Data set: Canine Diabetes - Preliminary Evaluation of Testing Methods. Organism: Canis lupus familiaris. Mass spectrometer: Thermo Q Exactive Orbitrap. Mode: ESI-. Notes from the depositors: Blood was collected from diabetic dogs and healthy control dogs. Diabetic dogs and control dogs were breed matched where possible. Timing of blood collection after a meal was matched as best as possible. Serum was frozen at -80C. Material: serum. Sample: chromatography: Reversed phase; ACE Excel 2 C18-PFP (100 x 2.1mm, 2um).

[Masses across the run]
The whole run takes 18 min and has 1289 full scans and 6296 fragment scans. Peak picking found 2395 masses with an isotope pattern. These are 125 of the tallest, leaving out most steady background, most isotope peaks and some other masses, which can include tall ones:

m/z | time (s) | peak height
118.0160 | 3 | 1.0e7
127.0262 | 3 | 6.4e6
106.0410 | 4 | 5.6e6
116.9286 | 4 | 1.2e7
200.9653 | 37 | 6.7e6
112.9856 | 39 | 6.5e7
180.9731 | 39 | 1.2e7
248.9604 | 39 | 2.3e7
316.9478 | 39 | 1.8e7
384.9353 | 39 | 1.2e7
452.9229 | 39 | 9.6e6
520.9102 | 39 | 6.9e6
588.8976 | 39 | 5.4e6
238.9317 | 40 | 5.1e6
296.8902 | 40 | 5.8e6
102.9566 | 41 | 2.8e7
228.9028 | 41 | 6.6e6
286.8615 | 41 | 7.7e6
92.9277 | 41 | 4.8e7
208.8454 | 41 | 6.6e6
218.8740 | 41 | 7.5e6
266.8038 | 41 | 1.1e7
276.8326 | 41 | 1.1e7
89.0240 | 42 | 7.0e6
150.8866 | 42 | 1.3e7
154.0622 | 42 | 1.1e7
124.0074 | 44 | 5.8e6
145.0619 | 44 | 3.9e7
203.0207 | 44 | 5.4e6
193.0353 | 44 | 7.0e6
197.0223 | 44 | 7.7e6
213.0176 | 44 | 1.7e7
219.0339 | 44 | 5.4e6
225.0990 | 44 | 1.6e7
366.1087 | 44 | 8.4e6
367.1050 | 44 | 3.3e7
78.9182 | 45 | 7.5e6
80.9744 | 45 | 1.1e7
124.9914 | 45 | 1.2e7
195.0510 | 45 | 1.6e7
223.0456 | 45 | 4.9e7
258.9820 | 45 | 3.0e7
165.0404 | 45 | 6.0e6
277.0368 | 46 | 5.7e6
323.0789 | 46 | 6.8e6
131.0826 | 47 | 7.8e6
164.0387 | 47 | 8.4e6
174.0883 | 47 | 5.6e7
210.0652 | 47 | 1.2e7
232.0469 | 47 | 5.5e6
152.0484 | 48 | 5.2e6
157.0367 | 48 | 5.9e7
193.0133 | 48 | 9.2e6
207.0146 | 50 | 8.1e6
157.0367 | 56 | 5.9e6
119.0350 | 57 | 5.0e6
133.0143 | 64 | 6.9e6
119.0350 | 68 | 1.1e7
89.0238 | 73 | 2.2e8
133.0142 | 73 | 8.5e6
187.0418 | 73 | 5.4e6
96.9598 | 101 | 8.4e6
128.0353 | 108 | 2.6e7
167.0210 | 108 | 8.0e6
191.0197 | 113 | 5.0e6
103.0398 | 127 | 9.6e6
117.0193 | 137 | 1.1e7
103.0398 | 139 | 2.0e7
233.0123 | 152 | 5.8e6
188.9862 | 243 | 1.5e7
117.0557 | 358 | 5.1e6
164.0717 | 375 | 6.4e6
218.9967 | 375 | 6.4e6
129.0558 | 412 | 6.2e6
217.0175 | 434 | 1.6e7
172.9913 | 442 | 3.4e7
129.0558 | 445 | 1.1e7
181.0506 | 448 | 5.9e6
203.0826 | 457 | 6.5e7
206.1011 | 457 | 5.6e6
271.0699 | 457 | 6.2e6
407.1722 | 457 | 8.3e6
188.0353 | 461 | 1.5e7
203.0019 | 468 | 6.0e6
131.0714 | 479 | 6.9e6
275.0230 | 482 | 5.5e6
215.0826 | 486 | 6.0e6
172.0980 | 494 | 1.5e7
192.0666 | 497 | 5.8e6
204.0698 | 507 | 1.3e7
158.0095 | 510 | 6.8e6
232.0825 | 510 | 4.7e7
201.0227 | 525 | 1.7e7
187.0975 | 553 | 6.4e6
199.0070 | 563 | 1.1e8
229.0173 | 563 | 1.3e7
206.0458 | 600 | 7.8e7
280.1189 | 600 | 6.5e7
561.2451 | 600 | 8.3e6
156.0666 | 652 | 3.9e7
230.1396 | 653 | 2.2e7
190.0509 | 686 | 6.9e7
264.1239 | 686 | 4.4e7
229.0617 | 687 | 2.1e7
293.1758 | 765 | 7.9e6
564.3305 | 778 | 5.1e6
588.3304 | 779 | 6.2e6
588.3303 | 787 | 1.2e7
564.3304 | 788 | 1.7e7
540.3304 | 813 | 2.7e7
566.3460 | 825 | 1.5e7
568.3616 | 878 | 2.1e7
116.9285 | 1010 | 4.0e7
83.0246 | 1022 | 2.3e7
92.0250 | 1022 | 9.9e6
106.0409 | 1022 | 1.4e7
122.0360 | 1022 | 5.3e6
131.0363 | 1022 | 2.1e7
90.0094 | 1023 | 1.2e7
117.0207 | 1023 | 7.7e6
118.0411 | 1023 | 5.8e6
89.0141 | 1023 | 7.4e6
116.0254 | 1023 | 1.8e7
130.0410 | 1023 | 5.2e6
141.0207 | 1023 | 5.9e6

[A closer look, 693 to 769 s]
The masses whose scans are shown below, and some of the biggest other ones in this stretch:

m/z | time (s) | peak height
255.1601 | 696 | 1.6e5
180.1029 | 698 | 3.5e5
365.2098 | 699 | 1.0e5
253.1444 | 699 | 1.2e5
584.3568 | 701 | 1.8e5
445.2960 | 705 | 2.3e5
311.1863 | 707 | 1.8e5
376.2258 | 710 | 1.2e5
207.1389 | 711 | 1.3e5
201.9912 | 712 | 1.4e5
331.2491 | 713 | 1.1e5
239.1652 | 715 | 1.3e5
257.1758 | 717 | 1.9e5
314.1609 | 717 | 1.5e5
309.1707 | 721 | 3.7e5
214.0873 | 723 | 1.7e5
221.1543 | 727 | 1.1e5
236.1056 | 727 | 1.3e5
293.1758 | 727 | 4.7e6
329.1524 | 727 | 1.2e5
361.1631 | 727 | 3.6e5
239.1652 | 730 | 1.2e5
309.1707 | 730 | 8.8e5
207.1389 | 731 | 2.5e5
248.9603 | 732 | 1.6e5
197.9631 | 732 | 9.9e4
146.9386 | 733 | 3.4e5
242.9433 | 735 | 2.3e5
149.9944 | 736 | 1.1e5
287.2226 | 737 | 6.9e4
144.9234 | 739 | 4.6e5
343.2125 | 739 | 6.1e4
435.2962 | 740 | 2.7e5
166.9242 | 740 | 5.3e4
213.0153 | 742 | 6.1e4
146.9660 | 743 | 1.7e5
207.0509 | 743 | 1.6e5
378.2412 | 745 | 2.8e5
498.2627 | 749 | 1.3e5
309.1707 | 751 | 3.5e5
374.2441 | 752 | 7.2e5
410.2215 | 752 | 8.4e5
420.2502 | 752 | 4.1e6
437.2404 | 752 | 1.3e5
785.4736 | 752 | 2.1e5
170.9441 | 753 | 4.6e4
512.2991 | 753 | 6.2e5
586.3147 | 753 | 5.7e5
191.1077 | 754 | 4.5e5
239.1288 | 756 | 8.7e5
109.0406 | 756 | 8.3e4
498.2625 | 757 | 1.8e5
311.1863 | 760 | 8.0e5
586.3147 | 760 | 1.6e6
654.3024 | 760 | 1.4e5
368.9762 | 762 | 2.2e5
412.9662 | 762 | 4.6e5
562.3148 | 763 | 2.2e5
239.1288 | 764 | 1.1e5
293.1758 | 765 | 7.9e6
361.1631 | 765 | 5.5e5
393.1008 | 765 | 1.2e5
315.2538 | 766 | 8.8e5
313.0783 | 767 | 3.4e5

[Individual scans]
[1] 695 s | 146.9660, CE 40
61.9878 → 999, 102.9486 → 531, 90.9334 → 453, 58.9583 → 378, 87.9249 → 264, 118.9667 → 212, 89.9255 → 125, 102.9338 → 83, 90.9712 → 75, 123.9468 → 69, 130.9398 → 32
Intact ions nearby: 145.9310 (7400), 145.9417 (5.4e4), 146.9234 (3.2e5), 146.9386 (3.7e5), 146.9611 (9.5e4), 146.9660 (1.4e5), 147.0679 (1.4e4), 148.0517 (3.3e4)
Likely inorganic or metal-containing ion. Estimated probability 0.80. The spectrum may be mixed.

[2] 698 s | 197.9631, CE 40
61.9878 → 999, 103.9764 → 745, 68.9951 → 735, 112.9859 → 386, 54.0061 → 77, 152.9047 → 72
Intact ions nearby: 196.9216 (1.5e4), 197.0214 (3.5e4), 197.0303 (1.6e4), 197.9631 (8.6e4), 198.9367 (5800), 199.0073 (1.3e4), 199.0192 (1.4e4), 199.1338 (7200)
Probably not a sample metabolite as such: salt cluster ion, C2NO5F3Na-. Estimated probability 0.97.

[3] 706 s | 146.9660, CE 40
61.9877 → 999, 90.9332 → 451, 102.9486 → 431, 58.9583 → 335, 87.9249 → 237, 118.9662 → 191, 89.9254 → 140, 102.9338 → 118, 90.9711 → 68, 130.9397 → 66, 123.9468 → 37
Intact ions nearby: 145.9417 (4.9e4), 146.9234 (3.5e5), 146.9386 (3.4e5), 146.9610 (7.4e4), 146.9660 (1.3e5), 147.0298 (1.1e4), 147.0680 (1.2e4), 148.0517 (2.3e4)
Likely inorganic or metal-containing ion. Estimated probability 0.80. The spectrum may be mixed.

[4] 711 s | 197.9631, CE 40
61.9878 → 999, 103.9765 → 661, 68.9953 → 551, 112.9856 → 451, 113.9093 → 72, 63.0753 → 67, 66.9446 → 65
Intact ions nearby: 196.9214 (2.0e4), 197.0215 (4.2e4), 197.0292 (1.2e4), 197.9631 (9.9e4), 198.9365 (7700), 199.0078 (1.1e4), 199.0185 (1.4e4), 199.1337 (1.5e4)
Probably not a sample metabolite as such: salt cluster ion, C2NO5F3Na-. Estimated probability 0.97.

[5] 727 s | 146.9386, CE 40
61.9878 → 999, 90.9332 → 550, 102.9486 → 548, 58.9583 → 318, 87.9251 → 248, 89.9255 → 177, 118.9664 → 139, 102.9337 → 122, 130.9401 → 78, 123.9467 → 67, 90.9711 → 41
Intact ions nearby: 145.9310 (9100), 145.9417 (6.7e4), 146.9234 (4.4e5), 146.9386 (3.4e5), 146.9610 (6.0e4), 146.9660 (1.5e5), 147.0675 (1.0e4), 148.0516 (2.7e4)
Likely inorganic or metal-containing ion. Estimated probability 0.80. The spectrum may be mixed.

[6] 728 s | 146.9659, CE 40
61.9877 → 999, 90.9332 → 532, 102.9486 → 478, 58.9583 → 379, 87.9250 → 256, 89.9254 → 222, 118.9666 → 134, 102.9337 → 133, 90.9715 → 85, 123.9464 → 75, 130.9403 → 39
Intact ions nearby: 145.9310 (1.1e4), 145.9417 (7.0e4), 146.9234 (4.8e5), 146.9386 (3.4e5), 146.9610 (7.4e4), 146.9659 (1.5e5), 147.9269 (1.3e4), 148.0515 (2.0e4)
Likely inorganic or metal-containing ion. Estimated probability 0.80. The spectrum may be mixed.

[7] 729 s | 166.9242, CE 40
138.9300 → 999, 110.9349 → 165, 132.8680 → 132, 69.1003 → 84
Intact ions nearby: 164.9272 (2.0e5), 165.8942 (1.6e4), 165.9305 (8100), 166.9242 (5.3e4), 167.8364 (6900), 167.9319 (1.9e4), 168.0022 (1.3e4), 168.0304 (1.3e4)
Likely inorganic or metal-containing ion. Estimated probability 0.80.

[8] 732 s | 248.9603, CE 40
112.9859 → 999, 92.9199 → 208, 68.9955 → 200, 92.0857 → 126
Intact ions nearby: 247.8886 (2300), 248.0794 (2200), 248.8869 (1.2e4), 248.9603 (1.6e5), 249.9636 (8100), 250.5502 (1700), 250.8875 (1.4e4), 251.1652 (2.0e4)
Likely inorganic or metal-containing ion. Estimated probability 0.80.

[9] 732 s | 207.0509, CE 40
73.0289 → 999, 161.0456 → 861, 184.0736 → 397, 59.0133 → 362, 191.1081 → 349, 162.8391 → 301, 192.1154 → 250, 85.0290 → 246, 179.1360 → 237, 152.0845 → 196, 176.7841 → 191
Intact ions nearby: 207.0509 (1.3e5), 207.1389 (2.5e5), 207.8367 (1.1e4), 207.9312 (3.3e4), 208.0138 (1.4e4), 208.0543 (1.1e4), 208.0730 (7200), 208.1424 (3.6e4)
The ion is C7H11O7-. A better scan would help confirm this. Estimated probability 0.98. The spectrum may be mixed.
Fragment ions: 59.0133: C2H3O2-; 73.0289: C3H5O2-; 85.0290: C4H5O2-; 161.0456: C6H9O5- (CH2O2 lost)

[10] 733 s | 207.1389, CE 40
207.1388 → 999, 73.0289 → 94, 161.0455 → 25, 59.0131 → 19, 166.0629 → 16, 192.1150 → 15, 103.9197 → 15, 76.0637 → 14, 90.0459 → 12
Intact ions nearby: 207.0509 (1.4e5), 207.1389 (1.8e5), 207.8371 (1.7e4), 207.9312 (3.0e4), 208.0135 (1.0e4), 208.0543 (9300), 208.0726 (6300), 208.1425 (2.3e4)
The ion is C13H19O2-. Estimated probability 0.97.
Fragment ions: 59.0131: C2H3O2-; 73.0289: C3H5O2-; 192.1150: C12H16O2-•; 207.1388: C13H19O2- precursor

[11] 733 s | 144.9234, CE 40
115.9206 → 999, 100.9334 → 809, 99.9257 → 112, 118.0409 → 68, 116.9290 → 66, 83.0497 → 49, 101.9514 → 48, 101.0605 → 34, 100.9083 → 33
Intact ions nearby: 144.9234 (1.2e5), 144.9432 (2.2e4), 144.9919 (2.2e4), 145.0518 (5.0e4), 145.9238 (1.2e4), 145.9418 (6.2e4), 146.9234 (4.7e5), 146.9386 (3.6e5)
Likely inorganic or metal-containing ion. Estimated probability 0.80.

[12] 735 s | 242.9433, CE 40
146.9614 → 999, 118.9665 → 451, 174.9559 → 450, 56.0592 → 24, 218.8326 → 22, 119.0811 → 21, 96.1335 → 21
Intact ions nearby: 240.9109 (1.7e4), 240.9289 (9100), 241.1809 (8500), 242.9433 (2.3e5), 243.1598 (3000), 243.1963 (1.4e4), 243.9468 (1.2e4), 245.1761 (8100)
Likely inorganic or metal-containing ion. Estimated probability 0.80.

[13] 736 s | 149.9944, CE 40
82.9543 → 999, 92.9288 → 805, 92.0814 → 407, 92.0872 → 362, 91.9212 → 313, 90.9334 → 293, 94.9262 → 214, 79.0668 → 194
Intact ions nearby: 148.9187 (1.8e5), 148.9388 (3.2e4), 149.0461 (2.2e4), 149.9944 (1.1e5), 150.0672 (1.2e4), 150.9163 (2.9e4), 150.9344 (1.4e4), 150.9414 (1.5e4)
Likely inorganic or metal-containing ion. Estimated probability 0.80.

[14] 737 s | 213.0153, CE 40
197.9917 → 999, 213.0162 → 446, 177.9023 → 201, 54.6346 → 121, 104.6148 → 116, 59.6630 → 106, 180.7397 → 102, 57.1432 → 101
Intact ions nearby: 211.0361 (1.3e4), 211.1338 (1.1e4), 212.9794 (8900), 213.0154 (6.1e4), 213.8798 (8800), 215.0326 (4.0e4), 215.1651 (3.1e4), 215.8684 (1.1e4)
C7H5N2O6-; most likely C7H6N2O6 as [M-H]-. No structure assigned. Estimated probability 0.83.

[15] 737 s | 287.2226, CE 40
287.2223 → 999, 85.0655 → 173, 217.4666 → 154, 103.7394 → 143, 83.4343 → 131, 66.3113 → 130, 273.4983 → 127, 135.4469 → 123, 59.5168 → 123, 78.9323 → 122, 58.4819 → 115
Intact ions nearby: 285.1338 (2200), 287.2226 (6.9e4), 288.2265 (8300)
Best ion formula, uncertain: C16H31O4-. A better scan would help confirm this.

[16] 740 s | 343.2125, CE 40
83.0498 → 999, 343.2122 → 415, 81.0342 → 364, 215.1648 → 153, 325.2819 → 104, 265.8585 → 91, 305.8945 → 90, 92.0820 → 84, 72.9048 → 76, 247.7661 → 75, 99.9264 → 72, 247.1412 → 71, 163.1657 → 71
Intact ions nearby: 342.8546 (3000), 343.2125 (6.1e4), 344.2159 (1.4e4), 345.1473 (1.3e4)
Best ion formula, uncertain: C18H31O6-. Another ion of the same compound would help confirm this. Estimated probability 0.77.
Fragment ions: 81.0342: C5H5O-; 83.0498: C5H7O-; 215.1648: C12H23O3-; 343.2122: C18H31O6- precursor

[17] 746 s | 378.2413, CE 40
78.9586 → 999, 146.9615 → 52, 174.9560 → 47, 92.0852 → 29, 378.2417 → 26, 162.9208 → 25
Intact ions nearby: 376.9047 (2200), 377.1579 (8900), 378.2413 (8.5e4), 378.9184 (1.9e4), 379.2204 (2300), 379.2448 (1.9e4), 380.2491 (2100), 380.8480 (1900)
Probably SPBP 18:1;O2, C18H38NO5P, as [M-H]-. Estimated probability 0.83.
Fragment ions: 78.9586: O3P-; 378.2417: C18H37NO5P- precursor

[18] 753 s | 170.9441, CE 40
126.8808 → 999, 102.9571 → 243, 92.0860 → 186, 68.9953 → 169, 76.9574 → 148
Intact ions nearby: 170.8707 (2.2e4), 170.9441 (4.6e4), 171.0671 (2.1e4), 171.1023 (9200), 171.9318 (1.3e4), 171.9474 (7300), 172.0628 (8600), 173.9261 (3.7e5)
Likely inorganic or metal-containing ion. Estimated probability 0.80. The spectrum may be mixed.

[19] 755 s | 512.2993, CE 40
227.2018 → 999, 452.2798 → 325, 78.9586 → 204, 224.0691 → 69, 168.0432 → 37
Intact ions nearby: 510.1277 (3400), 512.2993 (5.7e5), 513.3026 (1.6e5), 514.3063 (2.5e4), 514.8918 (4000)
LPC 14:0, C22H46NO7P, [M+HCOO]-; lysophosphatidylcholine by its class-specific fragments.
Fragment ions: 78.9586: O3P-; 224.0691: C7H15NO5P-; 227.2018: C14H27O2-; 452.2798: C21H43NO7P- (C2H4O2 lost)

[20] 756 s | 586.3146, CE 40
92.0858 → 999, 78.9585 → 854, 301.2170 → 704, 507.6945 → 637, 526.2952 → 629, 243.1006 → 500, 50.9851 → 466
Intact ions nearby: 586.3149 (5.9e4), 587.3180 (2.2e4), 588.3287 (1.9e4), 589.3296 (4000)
[M+HCOO]- of LPC 20:5, C28H48NO7P (rule-based lipid annotation).
Fragment ions: 78.9585: O3P-; 243.1006: C8H20O6P-; 301.2170: C20H29O2-; 526.2952: C27H45NO7P- (C2H4O2 lost)

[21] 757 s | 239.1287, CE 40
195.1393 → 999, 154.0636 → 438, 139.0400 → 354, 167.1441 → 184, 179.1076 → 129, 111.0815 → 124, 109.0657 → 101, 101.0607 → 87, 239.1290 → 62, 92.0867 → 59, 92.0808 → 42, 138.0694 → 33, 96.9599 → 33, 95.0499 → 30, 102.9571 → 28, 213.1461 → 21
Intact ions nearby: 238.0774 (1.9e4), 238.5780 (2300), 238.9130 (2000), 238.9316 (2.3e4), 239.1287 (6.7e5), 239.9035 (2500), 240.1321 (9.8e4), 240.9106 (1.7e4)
The ion is C13H19O4-. Estimated probability 0.99.
Fragment ions: 101.0607: C5H9O2-; 109.0657: C7H9O-; 111.0815: C7H11O-; 139.0400: C7H7O3-; 154.0636: C8H10O3-•; 167.1441: C11H19O- (C2O3 lost); 179.1076: C11H15O2- (C2H4O2 lost); 195.1393: C12H19O2- (CO2 lost); 239.1290: C13H19O4- precursor

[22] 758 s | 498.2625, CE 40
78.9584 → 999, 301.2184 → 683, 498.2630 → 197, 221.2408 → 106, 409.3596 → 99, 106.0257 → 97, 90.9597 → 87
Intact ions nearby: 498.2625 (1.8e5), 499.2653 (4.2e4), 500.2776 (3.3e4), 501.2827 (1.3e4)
Probably LPE 20:5, C25H42NO7P, as [M-H]-. Estimated probability 0.74.
Fragment ions: 78.9584: O3P-; 90.9597: CO3P-; 301.2184: C20H29O2-; 498.2630: C25H41NO7P- precursor

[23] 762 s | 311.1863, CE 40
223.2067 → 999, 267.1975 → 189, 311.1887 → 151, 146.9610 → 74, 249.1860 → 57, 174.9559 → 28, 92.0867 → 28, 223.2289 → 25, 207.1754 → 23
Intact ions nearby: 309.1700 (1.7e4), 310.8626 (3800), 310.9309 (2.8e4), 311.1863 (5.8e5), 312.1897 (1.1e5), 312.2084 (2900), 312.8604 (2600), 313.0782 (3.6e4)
C17H27O5-; most likely C17H28O5 as [M-H]-. No structure assigned. Estimated probability 0.98.
Fragment ions: 223.2067: C15H27O- (C2O4 lost); 249.1860: C16H25O2- (CH2O3 lost); 267.1975: C16H27O3- (CO2 lost); 311.1887: C17H27O5- precursor
Chance of each structure for C17H28O5 [M-H]-: 11-(2-hydroxy-3,4-dimethyl-5-oxofuran-2-yl)undecanoic acid, CC1=C(C)C(O)(CCCCCCCCCCC(=O)O)OC1=O (0.30); COC(C)(C)CCCC(C)CC=C(C(=O)O)C(C)=CC(=O)O (0.07); none of these (0.63)

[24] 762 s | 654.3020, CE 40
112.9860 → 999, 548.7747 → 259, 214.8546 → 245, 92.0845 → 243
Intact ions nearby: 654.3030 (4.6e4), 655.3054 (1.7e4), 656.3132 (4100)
Appears at about the same time as scan 20, and together they fit one molecule, C28H48NO7P, as [M+HCOO]- there and [M+HCOO+HCOONa]- here. The ion is then C30H50NNaO11P-.
Fragment ions: 112.9860: C2H2NaO4-

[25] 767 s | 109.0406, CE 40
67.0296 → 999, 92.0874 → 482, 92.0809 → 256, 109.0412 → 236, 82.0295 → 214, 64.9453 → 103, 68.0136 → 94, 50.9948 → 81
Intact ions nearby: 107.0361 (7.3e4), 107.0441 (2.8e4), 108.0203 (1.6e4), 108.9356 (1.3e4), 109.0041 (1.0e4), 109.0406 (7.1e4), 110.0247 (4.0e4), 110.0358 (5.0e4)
C5H5N2O-; most likely C5H6N2O as [M-H]-. No structure assigned. A better scan would help confirm this. Estimated probability 0.91.
Fragment ions: 67.0296: C3H3N2- (C2H2O lost); 68.0136: C3H2NO- (C2H3N lost); 82.0295: C4H4NO- (HCN lost); 109.0412: C5H5N2O- precursor

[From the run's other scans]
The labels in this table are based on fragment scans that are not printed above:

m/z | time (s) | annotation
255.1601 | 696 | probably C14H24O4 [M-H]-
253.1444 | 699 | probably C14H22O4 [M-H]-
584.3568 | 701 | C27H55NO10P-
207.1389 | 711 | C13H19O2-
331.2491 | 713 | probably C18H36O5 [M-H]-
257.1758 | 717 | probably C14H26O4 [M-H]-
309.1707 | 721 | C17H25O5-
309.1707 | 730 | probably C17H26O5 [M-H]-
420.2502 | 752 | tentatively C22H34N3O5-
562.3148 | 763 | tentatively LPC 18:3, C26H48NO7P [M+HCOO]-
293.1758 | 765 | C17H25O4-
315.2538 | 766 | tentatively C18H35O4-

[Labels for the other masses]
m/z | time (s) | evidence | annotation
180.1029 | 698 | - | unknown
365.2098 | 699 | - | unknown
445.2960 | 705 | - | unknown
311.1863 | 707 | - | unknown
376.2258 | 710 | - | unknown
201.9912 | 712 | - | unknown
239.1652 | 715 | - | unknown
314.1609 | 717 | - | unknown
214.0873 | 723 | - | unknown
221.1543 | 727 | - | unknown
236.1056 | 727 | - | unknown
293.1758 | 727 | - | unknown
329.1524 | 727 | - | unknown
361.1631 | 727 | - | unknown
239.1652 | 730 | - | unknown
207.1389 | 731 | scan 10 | C13H19O2-
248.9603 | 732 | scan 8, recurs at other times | probably an inorganic or metal-containing ion (perhaps background, or a peak's tail)
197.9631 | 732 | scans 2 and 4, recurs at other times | probably a salt cluster ion (perhaps background, or a peak's tail)
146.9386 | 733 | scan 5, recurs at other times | probably an inorganic or metal-containing ion (perhaps background, or a peak's tail)
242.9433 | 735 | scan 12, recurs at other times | probably an inorganic or metal-containing ion (perhaps background, or a peak's tail)
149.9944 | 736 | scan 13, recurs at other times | probably an inorganic or metal-containing ion (perhaps background, or a peak's tail)
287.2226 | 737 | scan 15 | tentatively C16H31O4-
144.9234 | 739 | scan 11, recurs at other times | probably an inorganic or metal-containing ion (perhaps background, or a peak's tail)
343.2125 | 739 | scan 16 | tentatively C18H31O6-
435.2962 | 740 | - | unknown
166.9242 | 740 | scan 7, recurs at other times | probably an inorganic or metal-containing ion (perhaps background, or a peak's tail)
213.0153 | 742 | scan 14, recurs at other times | probably C7H6N2O6 [M-H]- (perhaps background, or a peak's tail)
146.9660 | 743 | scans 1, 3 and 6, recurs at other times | probably an inorganic or metal-containing ion (perhaps background, or a peak's tail)
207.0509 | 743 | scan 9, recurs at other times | probably C7H11O7- (the spectrum may be mixed) (perhaps background, or a peak's tail)
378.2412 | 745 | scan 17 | likely SPBP 18:1;O2, C18H38NO5P [M-H]-
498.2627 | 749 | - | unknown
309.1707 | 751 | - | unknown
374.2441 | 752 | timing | probably [M-H]- of the molecule that gives 420.2502 (tentatively C21H33N3O3)
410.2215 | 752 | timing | probably [M+Cl]- of the molecule that gives 420.2502 (tentatively C21H33N3O3)
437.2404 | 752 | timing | probably [M+NO3]- of the molecule that gives 420.2502 (tentatively C21H33N3O3)
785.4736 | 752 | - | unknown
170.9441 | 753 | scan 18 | probably an inorganic or metal-containing ion
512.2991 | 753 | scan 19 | LPC 14:0, C22H46NO7P [M+HCOO]-
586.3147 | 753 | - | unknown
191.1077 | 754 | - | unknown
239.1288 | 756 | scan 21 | C13H19O4-
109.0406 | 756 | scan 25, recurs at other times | probably C5H6N2O [M-H]- (perhaps background, or a peak's tail)
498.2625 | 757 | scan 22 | likely LPE 20:5, C25H42NO7P [M-H]-
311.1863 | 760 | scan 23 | probably C17H28O5 [M-H]-
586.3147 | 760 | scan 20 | LPC 20:5, C28H48NO7P [M+HCOO]-
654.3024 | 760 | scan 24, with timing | probably [M+HCOO+HCOONa]- of the molecule that gives 586.3147 (LPC 20:5)
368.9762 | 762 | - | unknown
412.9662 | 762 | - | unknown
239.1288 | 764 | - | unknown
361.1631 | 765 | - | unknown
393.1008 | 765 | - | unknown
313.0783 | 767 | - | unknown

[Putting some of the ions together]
- At 752 s, 4 masses probably come from one molecule, C21H33N3O3: 420.2502 [M+HCOO]-, 374.2441 [M-H]-, 410.2215 [M+Cl]- and 437.2404 [M+NO3]-.
- At 760 s, 2 masses probably come from one molecule, LPC 20:5 (C28H48NO7P): 586.3147 [M+HCOO]- and 654.3024 [M+HCOO+HCOONa]-.